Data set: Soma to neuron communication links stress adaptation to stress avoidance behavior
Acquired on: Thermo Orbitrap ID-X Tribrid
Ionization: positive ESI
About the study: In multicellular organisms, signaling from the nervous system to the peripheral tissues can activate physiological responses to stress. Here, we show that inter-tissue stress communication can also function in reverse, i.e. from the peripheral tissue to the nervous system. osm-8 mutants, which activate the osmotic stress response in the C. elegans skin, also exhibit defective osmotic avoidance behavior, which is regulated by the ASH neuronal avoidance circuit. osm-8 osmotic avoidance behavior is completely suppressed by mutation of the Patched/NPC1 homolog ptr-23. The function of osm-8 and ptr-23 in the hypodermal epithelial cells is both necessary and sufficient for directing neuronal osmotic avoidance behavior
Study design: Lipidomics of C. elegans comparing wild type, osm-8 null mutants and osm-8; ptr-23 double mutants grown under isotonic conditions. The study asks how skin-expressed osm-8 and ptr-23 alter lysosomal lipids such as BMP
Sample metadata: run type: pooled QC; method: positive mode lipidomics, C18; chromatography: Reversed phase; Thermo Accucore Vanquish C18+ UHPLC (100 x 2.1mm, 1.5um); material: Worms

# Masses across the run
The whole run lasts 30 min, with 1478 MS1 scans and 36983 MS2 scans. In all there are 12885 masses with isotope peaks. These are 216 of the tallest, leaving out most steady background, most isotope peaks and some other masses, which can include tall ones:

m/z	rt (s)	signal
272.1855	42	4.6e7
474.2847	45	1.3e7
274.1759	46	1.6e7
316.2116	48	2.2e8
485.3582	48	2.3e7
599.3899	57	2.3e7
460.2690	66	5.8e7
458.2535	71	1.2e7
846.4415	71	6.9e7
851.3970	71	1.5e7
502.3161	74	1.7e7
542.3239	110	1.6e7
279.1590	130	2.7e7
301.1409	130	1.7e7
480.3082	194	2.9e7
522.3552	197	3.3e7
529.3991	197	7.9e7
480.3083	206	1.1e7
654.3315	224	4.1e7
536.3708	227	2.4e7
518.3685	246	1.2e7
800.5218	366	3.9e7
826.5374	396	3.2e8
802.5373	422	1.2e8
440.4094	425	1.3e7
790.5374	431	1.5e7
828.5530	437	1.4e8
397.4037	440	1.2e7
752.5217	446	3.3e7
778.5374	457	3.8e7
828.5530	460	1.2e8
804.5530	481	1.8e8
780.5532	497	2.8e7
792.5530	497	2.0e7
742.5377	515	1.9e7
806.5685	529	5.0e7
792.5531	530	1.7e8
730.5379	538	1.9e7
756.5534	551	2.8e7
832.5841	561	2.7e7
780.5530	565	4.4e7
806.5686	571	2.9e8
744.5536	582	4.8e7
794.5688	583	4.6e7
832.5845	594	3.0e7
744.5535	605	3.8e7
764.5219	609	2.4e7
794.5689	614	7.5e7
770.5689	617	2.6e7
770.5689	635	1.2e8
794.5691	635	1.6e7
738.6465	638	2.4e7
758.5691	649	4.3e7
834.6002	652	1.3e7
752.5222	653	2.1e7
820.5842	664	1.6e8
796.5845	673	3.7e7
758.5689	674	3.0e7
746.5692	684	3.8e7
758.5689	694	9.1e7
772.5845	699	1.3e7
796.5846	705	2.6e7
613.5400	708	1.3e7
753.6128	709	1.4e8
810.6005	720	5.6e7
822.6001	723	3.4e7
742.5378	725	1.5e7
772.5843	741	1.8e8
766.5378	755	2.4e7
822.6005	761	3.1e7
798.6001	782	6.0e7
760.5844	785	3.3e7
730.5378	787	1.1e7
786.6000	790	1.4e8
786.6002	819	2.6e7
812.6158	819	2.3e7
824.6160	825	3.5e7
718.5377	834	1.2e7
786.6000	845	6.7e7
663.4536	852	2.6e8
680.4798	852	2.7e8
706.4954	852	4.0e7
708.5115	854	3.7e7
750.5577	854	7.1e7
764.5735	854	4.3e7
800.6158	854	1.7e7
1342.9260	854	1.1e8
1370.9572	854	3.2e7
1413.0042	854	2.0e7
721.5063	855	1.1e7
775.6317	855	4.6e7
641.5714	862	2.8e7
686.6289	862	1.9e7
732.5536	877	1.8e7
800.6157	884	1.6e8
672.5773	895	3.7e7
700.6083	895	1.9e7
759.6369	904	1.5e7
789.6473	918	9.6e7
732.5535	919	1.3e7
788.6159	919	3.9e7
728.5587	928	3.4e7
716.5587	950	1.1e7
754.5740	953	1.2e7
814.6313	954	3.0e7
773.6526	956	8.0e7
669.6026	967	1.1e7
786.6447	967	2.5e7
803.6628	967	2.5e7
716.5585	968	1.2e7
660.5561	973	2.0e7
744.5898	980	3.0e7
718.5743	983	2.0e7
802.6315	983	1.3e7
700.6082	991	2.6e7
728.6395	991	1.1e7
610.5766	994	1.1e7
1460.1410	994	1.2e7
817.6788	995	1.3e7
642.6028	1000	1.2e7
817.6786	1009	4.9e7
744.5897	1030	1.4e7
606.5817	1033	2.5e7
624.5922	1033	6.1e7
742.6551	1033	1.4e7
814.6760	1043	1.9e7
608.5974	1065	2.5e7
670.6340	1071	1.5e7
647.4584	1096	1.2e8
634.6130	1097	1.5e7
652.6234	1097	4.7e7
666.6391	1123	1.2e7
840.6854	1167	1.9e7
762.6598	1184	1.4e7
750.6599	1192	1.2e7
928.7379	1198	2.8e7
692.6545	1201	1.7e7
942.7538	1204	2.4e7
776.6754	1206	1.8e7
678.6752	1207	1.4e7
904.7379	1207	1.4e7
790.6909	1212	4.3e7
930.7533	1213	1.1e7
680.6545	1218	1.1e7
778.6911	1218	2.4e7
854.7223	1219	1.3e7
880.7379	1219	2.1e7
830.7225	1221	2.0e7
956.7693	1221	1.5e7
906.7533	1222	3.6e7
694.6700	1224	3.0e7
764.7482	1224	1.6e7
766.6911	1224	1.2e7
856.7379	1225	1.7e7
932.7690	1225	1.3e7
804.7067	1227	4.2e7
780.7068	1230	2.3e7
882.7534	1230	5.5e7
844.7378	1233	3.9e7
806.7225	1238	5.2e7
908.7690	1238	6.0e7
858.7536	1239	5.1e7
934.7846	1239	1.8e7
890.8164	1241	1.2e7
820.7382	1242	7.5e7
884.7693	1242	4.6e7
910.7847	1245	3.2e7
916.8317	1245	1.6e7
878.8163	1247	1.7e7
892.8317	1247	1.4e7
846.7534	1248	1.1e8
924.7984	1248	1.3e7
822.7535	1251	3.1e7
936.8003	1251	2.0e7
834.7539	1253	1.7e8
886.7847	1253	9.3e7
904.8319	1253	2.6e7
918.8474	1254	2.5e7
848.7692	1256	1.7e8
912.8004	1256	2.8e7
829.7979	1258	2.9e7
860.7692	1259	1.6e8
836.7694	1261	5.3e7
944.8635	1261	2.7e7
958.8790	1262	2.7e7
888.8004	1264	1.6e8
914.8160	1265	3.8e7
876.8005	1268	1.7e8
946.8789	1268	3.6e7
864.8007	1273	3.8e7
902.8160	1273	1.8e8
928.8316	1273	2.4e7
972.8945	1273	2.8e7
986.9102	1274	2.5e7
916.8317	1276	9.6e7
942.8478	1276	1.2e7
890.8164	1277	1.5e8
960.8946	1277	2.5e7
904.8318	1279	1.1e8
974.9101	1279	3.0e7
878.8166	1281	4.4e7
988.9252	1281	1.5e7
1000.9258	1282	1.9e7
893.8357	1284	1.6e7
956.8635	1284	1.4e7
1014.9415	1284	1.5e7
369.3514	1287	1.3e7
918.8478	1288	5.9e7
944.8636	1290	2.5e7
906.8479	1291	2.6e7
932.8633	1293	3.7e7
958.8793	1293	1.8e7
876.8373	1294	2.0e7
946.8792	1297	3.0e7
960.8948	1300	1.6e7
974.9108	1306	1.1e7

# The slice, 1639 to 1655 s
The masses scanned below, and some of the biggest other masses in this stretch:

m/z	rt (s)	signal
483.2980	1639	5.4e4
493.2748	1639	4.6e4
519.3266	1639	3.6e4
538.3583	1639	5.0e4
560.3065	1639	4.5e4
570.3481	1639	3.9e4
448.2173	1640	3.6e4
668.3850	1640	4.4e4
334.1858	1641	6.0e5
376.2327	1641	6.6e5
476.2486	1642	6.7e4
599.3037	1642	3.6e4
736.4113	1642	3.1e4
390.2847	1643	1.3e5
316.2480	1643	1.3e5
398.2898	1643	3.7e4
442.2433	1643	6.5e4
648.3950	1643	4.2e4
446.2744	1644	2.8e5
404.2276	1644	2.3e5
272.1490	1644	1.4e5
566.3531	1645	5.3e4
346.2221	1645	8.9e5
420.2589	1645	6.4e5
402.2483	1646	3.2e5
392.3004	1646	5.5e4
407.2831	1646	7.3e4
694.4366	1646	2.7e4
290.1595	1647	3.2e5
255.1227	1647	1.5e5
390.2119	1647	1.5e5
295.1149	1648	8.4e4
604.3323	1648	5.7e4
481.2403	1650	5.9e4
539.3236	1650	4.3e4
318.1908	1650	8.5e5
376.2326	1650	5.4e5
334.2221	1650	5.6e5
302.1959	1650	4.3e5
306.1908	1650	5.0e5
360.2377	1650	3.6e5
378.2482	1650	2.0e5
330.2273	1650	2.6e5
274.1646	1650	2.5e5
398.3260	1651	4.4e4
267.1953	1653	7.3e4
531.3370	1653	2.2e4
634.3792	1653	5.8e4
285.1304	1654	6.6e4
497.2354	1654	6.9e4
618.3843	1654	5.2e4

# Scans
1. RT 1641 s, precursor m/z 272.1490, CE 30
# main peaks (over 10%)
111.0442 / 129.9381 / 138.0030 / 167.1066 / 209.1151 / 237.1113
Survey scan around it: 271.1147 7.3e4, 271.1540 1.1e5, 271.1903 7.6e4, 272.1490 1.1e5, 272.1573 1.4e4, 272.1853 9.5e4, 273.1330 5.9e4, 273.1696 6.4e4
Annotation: C13H22NO5+; most likely C13H18O5 as [M+NH4]+. No structure assigned. (p = 0.94).
Peaks: 111.0442 C6H7O2+; 167.1066 C10H15O2+; 237.1113 C13H17O4+ (loss of H2O + NH3)

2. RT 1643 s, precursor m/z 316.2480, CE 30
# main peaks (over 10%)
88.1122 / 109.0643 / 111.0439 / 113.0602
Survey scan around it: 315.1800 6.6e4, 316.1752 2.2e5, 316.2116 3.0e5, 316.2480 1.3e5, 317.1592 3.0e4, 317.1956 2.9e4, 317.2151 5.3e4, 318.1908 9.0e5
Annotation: Ion formula C17H34NO4+; adduct and structure open. (p = 0.93).
Peaks: 88.1122 C5H14N+; 109.0643 C7H9O+; 111.0439 C6H7O2+; 113.0602 C6H9O2+

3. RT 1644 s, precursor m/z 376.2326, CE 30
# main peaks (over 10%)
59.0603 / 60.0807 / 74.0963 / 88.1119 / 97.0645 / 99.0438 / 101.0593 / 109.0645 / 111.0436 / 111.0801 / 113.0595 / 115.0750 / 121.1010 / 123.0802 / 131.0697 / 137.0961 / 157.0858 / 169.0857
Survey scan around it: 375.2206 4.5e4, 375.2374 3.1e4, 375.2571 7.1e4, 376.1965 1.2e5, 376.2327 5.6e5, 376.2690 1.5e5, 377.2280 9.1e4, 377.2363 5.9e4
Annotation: Tentative composition C18H34NO7+. (p = 0.65).
Peaks: 97.0645 C6H9O+; 99.0438 C5H7O2+; 101.0593 C5H9O2+; 109.0645 C7H9O+; 111.0436 C6H7O2+; 111.0801 C7H11O+; 113.0595 C6H9O2+; 115.0750 C6H11O2+; 121.1010 C9H13+; 123.0802 C8H11O+; 131.0697 C6H11O3+; 137.0961 C9H13O+; 157.0858 C8H13O3+; 169.0857 C9H13O3+

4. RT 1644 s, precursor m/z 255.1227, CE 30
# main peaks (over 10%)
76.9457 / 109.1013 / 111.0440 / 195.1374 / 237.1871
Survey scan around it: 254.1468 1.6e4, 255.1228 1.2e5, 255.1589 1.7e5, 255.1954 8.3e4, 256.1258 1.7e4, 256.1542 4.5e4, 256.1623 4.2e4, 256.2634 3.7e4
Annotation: Ion formula C13H19O5+; adduct and structure open. Another ion of the same compound would help confirm this. (p = 0.94).
Peaks: 109.1013 C8H13+; 111.0440 C6H7O2+

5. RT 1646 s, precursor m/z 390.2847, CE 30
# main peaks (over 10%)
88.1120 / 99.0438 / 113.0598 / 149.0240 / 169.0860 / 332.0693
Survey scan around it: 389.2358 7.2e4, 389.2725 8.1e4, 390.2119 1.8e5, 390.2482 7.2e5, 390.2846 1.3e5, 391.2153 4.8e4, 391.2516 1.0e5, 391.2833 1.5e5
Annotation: Tentative composition C20H40NO6+. A better scan would help confirm this. (p = 0.88) The spectrum may be mixed.
Peaks: 88.1120 C5H14N+; 99.0438 C5H7O2+; 113.0598 C6H9O2+; 149.0240 C8H5O3+; 169.0860 C9H13O3+

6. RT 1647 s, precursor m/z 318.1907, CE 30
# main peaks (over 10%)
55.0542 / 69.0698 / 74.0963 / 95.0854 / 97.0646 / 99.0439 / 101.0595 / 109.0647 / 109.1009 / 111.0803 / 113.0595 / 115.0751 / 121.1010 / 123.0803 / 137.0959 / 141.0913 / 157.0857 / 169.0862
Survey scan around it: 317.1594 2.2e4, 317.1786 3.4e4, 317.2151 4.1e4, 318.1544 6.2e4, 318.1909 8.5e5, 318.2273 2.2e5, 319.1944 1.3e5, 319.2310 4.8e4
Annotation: C15H28NO6+; most likely C15H24O6 as [M+NH4]+. No structure assigned. (p = 0.87).
Peaks: 55.0542 C4H7+; 69.0698 C5H9+; 95.0854 C7H11+; 97.0646 C6H9O+; 99.0439 C5H7O2+; 101.0595 C5H9O2+; 109.0647 C7H9O+; 109.1009 C8H13+; 111.0803 C7H11O+; 113.0595 C6H9O2+; 115.0751 C6H11O2+; 121.1010 C9H13+; 123.0803 C8H11O+; 137.0959 C9H13O+; 141.0913 C8H13O2+; 157.0857 C8H13O3+; 169.0862 C9H13O3+

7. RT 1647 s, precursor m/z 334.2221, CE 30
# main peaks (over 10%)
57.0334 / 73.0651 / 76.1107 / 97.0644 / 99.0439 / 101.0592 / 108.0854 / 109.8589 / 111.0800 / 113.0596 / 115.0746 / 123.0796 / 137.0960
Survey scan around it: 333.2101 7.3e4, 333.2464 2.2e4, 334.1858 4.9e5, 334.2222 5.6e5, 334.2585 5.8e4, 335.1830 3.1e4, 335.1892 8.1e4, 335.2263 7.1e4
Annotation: Tentative composition C16H32NO6+. (p = 0.68) The spectrum may be mixed.
Ranked candidates for C16H28O6 [M+NH4]+: 0.17 CCCCOC1C(C2COC(C)(C)O2)OC2OC(C)(C)OC21; 0.83 not listed
Peaks: 57.0334 C3H5O+; 73.0651 C4H9O+; 97.0644 C6H9O+; 99.0439 C5H7O2+; 101.0592 C5H9O2+; 111.0800 C7H11O+; 113.0596 C6H9O2+; 115.0746 C6H11O2+; 123.0796 C8H11O+; 137.0960 C9H13O+

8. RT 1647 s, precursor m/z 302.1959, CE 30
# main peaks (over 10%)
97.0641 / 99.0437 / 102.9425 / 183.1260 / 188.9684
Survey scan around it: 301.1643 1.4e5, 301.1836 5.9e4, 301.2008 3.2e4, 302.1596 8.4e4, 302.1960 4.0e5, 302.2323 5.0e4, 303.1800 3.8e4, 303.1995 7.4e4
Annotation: Tentative composition C15H28NO5+. (p = 0.69).
Peaks: 97.0641 C6H9O+; 99.0437 C5H7O2+

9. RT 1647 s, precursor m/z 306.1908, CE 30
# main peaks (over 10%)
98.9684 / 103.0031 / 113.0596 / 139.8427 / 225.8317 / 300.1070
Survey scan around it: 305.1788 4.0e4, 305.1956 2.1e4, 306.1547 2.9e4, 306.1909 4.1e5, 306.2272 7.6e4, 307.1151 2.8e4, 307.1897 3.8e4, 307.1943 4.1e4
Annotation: Ion formula C14H28NO6+; adduct and structure open. A better scan would help confirm this. Much of the strong signal is not assigned to this ion.

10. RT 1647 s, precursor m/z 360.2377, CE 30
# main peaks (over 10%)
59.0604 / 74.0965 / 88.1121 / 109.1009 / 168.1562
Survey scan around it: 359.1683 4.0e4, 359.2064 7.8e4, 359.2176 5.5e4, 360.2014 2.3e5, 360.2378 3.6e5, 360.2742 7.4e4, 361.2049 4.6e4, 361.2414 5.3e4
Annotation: Tentative composition C18H34NO6+. A better scan would help confirm this. (p = 0.88) The spectrum may be mixed.
Peaks: 74.0965 C4H12N+; 88.1121 C5H14N+; 109.1009 C8H13+

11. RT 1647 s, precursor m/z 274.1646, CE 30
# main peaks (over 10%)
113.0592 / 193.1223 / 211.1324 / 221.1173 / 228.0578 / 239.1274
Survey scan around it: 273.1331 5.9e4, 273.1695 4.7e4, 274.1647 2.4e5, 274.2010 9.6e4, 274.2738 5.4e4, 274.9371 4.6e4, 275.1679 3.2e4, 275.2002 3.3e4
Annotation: C13H24NO5+; most likely C13H20O5 as [M+NH4]+. No structure assigned. (p = 0.98).
Peaks: 113.0592 C6H9O2+; 193.1223 C12H17O2+; 211.1324 C12H19O3+ (loss of CH5NO2); 221.1173 C13H17O3+ (loss of 2 H2O + NH3); 239.1274 C13H19O4+ (loss of H2O + NH3)

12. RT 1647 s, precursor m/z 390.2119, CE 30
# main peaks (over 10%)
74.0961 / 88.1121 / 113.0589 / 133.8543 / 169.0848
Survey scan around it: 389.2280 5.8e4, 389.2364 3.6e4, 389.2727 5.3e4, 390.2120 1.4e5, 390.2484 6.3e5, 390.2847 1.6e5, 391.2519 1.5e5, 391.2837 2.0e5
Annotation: Tentative composition C18H32NO8+. (p = 0.90) The spectrum may be mixed.
Peaks: 74.0961 C4H12N+; 88.1121 C5H14N+; 113.0589 C6H9O2+; 169.0848 C9H13O3+

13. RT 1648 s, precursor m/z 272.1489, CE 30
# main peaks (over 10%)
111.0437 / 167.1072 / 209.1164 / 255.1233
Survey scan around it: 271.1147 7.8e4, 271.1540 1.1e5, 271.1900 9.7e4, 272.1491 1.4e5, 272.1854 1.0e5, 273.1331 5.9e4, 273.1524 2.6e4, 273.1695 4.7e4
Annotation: Tentative composition C13H22NO5+. (p = 0.83).
Peaks: 111.0437 C6H7O2+; 167.1072 C10H15O2+; 209.1164 C12H17O3+ (loss of CH5NO2)

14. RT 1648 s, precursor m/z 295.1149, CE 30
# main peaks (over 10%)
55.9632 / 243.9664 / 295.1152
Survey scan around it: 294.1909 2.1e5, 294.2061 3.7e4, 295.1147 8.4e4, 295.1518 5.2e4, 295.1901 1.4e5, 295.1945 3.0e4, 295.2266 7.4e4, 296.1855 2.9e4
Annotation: Tentative composition C13H20NaO6+. Another ion of the same compound would help confirm this. The spectrum may be mixed.

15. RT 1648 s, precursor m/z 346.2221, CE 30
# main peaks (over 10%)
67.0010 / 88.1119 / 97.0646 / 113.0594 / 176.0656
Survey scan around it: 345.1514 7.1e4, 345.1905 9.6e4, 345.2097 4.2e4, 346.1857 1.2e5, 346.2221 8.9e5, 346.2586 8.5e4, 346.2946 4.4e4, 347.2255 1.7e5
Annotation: Tentative composition C17H32NO6+. A better scan would help confirm this. (p = 0.88).
Peaks: 88.1119 C5H14N+; 97.0646 C6H9O+; 113.0594 C6H9O2+

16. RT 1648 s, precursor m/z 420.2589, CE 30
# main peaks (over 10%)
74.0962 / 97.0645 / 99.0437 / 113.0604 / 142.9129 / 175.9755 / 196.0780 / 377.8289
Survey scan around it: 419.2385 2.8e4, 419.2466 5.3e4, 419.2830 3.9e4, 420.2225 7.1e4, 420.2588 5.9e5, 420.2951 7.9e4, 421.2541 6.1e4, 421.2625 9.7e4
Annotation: Tentative composition C20H38NO8+. A better scan would help confirm this. (p = 0.87).
Peaks: 97.0645 C6H9O+; 99.0437 C5H7O2+; 113.0604 C6H9O2+

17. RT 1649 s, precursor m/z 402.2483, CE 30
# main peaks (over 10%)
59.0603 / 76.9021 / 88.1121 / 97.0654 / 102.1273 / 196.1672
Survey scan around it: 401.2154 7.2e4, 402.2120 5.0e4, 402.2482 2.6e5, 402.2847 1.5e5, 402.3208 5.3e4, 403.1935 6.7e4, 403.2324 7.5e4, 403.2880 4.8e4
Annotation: Tentative composition C20H36NO7+. A better scan would help confirm this. (p = 0.71) The spectrum may be mixed.
Peaks: 88.1121 C5H14N+; 97.0654 C6H9O+; 102.1273 C6H16N+

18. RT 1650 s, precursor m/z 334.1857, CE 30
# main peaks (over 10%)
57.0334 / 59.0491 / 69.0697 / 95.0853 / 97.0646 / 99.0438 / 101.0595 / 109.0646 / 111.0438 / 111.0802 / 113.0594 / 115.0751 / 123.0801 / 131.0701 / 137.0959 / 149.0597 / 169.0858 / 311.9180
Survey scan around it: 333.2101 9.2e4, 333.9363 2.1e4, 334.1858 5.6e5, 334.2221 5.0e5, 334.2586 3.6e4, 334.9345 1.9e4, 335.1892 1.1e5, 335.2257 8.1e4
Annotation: C15H28NO7+; most likely C15H24O7 as [M+NH4]+. No structure assigned. (p = 0.90).
Peaks: 57.0334 C3H5O+; 59.0491 C3H7O+; 69.0697 C5H9+; 95.0853 C7H11+; 97.0646 C6H9O+; 99.0438 C5H7O2+; 101.0595 C5H9O2+; 109.0646 C7H9O+; 111.0438 C6H7O2+; 111.0802 C7H11O+; 113.0594 C6H9O2+; 115.0751 C6H11O2+; 123.0801 C8H11O+; 131.0701 C6H11O3+; 137.0959 C9H13O+; 149.0597 C9H9O2+; 169.0858 C9H13O3+

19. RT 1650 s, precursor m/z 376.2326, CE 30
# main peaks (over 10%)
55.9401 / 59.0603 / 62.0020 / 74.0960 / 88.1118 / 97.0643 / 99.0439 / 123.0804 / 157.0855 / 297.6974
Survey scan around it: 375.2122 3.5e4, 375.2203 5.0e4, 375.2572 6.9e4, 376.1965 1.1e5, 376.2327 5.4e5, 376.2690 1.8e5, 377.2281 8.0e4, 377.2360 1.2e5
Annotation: Ion formula C18H34NO7+; adduct and structure open. A better scan would help confirm this. (p = 0.95).
Peaks: 62.0020 C4N+; 74.0960 C4H12N+; 88.1118 C5H14N+; 97.0643 C6H9O+; 99.0439 C5H7O2+; 123.0804 C8H11O+; 157.0855 C8H13O3+

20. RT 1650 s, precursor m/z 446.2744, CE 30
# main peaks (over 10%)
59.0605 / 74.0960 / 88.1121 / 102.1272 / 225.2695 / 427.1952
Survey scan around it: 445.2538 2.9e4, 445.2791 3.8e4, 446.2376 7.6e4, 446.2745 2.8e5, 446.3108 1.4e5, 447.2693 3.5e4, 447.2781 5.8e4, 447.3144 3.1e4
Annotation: Tentative composition C22H40NO8+. Another ion of the same compound would help confirm this. (p = 0.73).
Peaks: 74.0960 C4H12N+; 88.1121 C5H14N+; 102.1272 C6H16N+

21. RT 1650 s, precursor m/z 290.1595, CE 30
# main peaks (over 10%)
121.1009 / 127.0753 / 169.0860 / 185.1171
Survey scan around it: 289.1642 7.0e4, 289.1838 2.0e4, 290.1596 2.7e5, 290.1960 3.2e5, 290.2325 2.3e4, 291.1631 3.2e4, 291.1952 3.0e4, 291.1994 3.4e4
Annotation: Tentative composition C13H24NO6+. (p = 0.84) The spectrum may be mixed.
Peaks: 121.1009 C9H13+; 127.0753 C7H11O2+; 169.0860 C9H13O3+; 185.1171 C10H17O3+

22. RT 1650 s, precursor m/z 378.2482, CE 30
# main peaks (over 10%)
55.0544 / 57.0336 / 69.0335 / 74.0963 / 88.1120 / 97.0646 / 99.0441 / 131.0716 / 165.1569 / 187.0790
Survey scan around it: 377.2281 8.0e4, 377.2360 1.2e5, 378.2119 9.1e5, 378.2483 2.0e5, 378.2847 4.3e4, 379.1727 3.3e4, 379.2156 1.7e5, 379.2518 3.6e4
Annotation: Ion formula C18H36NO7+; adduct and structure open. A better scan would help confirm this. (p = 0.96) The spectrum may be mixed.
Peaks: 55.0544 C4H7+; 57.0336 C3H5O+; 69.0335 C4H5O+; 97.0646 C6H9O+; 99.0441 C5H7O2+

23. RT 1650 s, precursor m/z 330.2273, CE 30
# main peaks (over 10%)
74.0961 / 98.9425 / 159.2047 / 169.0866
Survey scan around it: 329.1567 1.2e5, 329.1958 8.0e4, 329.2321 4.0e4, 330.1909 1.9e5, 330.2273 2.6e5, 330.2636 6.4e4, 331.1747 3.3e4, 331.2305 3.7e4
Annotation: Tentative composition C17H32NO5+. A better scan would help confirm this. The spectrum may be mixed.

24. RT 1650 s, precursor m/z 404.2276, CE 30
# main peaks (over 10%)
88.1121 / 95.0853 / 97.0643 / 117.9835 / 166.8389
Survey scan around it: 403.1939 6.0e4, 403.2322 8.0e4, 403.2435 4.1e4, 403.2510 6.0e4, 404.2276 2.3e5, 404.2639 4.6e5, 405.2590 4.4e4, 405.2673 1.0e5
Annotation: Low-mass fragments fit 97.0643 C6H9O+, 95.0853 C7H11+, 88.1121 C5H14N+. Formula: undetermined. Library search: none. The spectrum may be mixed.

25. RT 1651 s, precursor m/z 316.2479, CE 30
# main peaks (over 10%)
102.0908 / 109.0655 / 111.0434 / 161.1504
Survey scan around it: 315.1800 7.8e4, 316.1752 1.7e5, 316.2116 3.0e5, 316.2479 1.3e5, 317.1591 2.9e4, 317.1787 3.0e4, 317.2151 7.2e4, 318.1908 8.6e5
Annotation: Tentative composition C17H34NO4+. (p = 0.74) The spectrum may be mixed.
Peaks: 109.0655 C7H9O+; 111.0434 C6H7O2+

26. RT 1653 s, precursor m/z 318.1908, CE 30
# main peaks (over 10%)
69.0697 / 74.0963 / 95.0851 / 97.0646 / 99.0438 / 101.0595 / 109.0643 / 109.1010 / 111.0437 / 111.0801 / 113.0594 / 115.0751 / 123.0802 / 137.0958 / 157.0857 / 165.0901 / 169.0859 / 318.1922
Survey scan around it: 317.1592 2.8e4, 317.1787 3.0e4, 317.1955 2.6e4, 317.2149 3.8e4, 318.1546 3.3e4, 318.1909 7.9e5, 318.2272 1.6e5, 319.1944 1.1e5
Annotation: Ion formula C15H28NO6+; adduct and structure open. (p = 0.94).
Peaks: 69.0697 C5H9+; 95.0851 C7H11+; 97.0646 C6H9O+; 99.0438 C5H7O2+; 101.0595 C5H9O2+; 109.0643 C7H9O+; 109.1010 C8H13+; 111.0437 C6H7O2+; 111.0801 C7H11O+; 113.0594 C6H9O2+; 115.0751 C6H11O2+; 123.0802 C8H11O+; 137.0958 C9H13O+; 157.0857 C8H13O3+; 165.0901 C10H13O2+; 169.0859 C9H13O3+; 318.1922 C15H28NO6+ (precursor)

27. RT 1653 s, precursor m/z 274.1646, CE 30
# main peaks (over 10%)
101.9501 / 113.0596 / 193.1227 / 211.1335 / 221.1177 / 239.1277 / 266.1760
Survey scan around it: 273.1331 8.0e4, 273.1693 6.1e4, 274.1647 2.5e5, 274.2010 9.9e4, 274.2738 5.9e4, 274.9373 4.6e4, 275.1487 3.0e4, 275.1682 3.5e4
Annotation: C13H24NO5+; most likely C13H20O5 as [M+NH4]+. No structure assigned. (p = 0.97).
Peaks: 113.0596 C6H9O2+; 193.1227 C12H17O2+; 221.1177 C13H17O3+ (loss of 2 H2O + NH3); 239.1277 C13H19O4+ (loss of H2O + NH3)

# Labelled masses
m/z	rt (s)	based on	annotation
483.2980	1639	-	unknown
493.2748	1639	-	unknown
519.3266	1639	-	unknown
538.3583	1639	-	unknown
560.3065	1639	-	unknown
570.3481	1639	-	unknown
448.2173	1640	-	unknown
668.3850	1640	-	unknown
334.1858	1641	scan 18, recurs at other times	probably C15H24O7 [M+NH4]+ (perhaps background, or a peak's tail)
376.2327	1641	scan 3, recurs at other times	tentatively C18H34NO7+ (perhaps background, or a peak's tail)
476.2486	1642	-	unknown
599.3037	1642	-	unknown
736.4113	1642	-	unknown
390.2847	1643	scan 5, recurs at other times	tentatively C20H40NO6+ (the spectrum may be mixed) (perhaps background, or a peak's tail)
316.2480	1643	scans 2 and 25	C17H34NO4+
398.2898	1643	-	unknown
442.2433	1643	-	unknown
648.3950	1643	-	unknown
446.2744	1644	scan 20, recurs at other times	tentatively C22H40NO8+ (perhaps background, or a peak's tail)
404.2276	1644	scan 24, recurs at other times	unknown (perhaps background, or a peak's tail)
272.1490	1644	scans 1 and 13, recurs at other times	probably C13H18O5 [M+NH4]+ (perhaps background, or a peak's tail)
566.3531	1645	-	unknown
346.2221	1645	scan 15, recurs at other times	tentatively C17H32NO6+ (perhaps background, or a peak's tail)
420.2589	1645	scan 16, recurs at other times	tentatively C20H38NO8+ (perhaps background, or a peak's tail)
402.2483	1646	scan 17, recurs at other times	tentatively C20H36NO7+ (the spectrum may be mixed) (perhaps background, or a peak's tail)
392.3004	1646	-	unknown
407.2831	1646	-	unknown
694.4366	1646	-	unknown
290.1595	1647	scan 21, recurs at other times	tentatively C13H24NO6+ (the spectrum may be mixed) (perhaps background, or a peak's tail)
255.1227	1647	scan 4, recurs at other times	probably C13H19O5+ (perhaps background, or a peak's tail)
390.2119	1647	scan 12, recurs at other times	tentatively C18H32NO8+ (the spectrum may be mixed) (perhaps background, or a peak's tail)
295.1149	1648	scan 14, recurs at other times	tentatively C13H20NaO6+ (the spectrum may be mixed) (perhaps background, or a peak's tail)
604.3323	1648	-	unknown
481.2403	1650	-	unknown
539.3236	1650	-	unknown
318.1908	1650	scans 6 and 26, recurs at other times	probably C15H24O6 [M+NH4]+ (perhaps background, or a peak's tail)
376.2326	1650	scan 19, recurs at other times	probably C18H34NO7+ (perhaps background, or a peak's tail)
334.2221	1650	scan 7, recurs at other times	tentatively C16H32NO6+ (the spectrum may be mixed) (perhaps background, or a peak's tail)
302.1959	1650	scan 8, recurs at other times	tentatively C15H28NO5+ (perhaps background, or a peak's tail)
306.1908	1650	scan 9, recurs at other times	probably C14H28NO6+ (the spectrum may be mixed) (perhaps background, or a peak's tail)
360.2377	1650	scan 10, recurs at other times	tentatively C18H34NO6+ (the spectrum may be mixed) (perhaps background, or a peak's tail)
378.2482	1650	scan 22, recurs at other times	probably C18H36NO7+ (the spectrum may be mixed) (perhaps background, or a peak's tail)
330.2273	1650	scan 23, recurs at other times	tentatively C17H32NO5+ (the spectrum may be mixed) (perhaps background, or a peak's tail)
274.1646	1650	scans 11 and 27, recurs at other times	probably C13H20O5 [M+NH4]+ (perhaps background, or a peak's tail)
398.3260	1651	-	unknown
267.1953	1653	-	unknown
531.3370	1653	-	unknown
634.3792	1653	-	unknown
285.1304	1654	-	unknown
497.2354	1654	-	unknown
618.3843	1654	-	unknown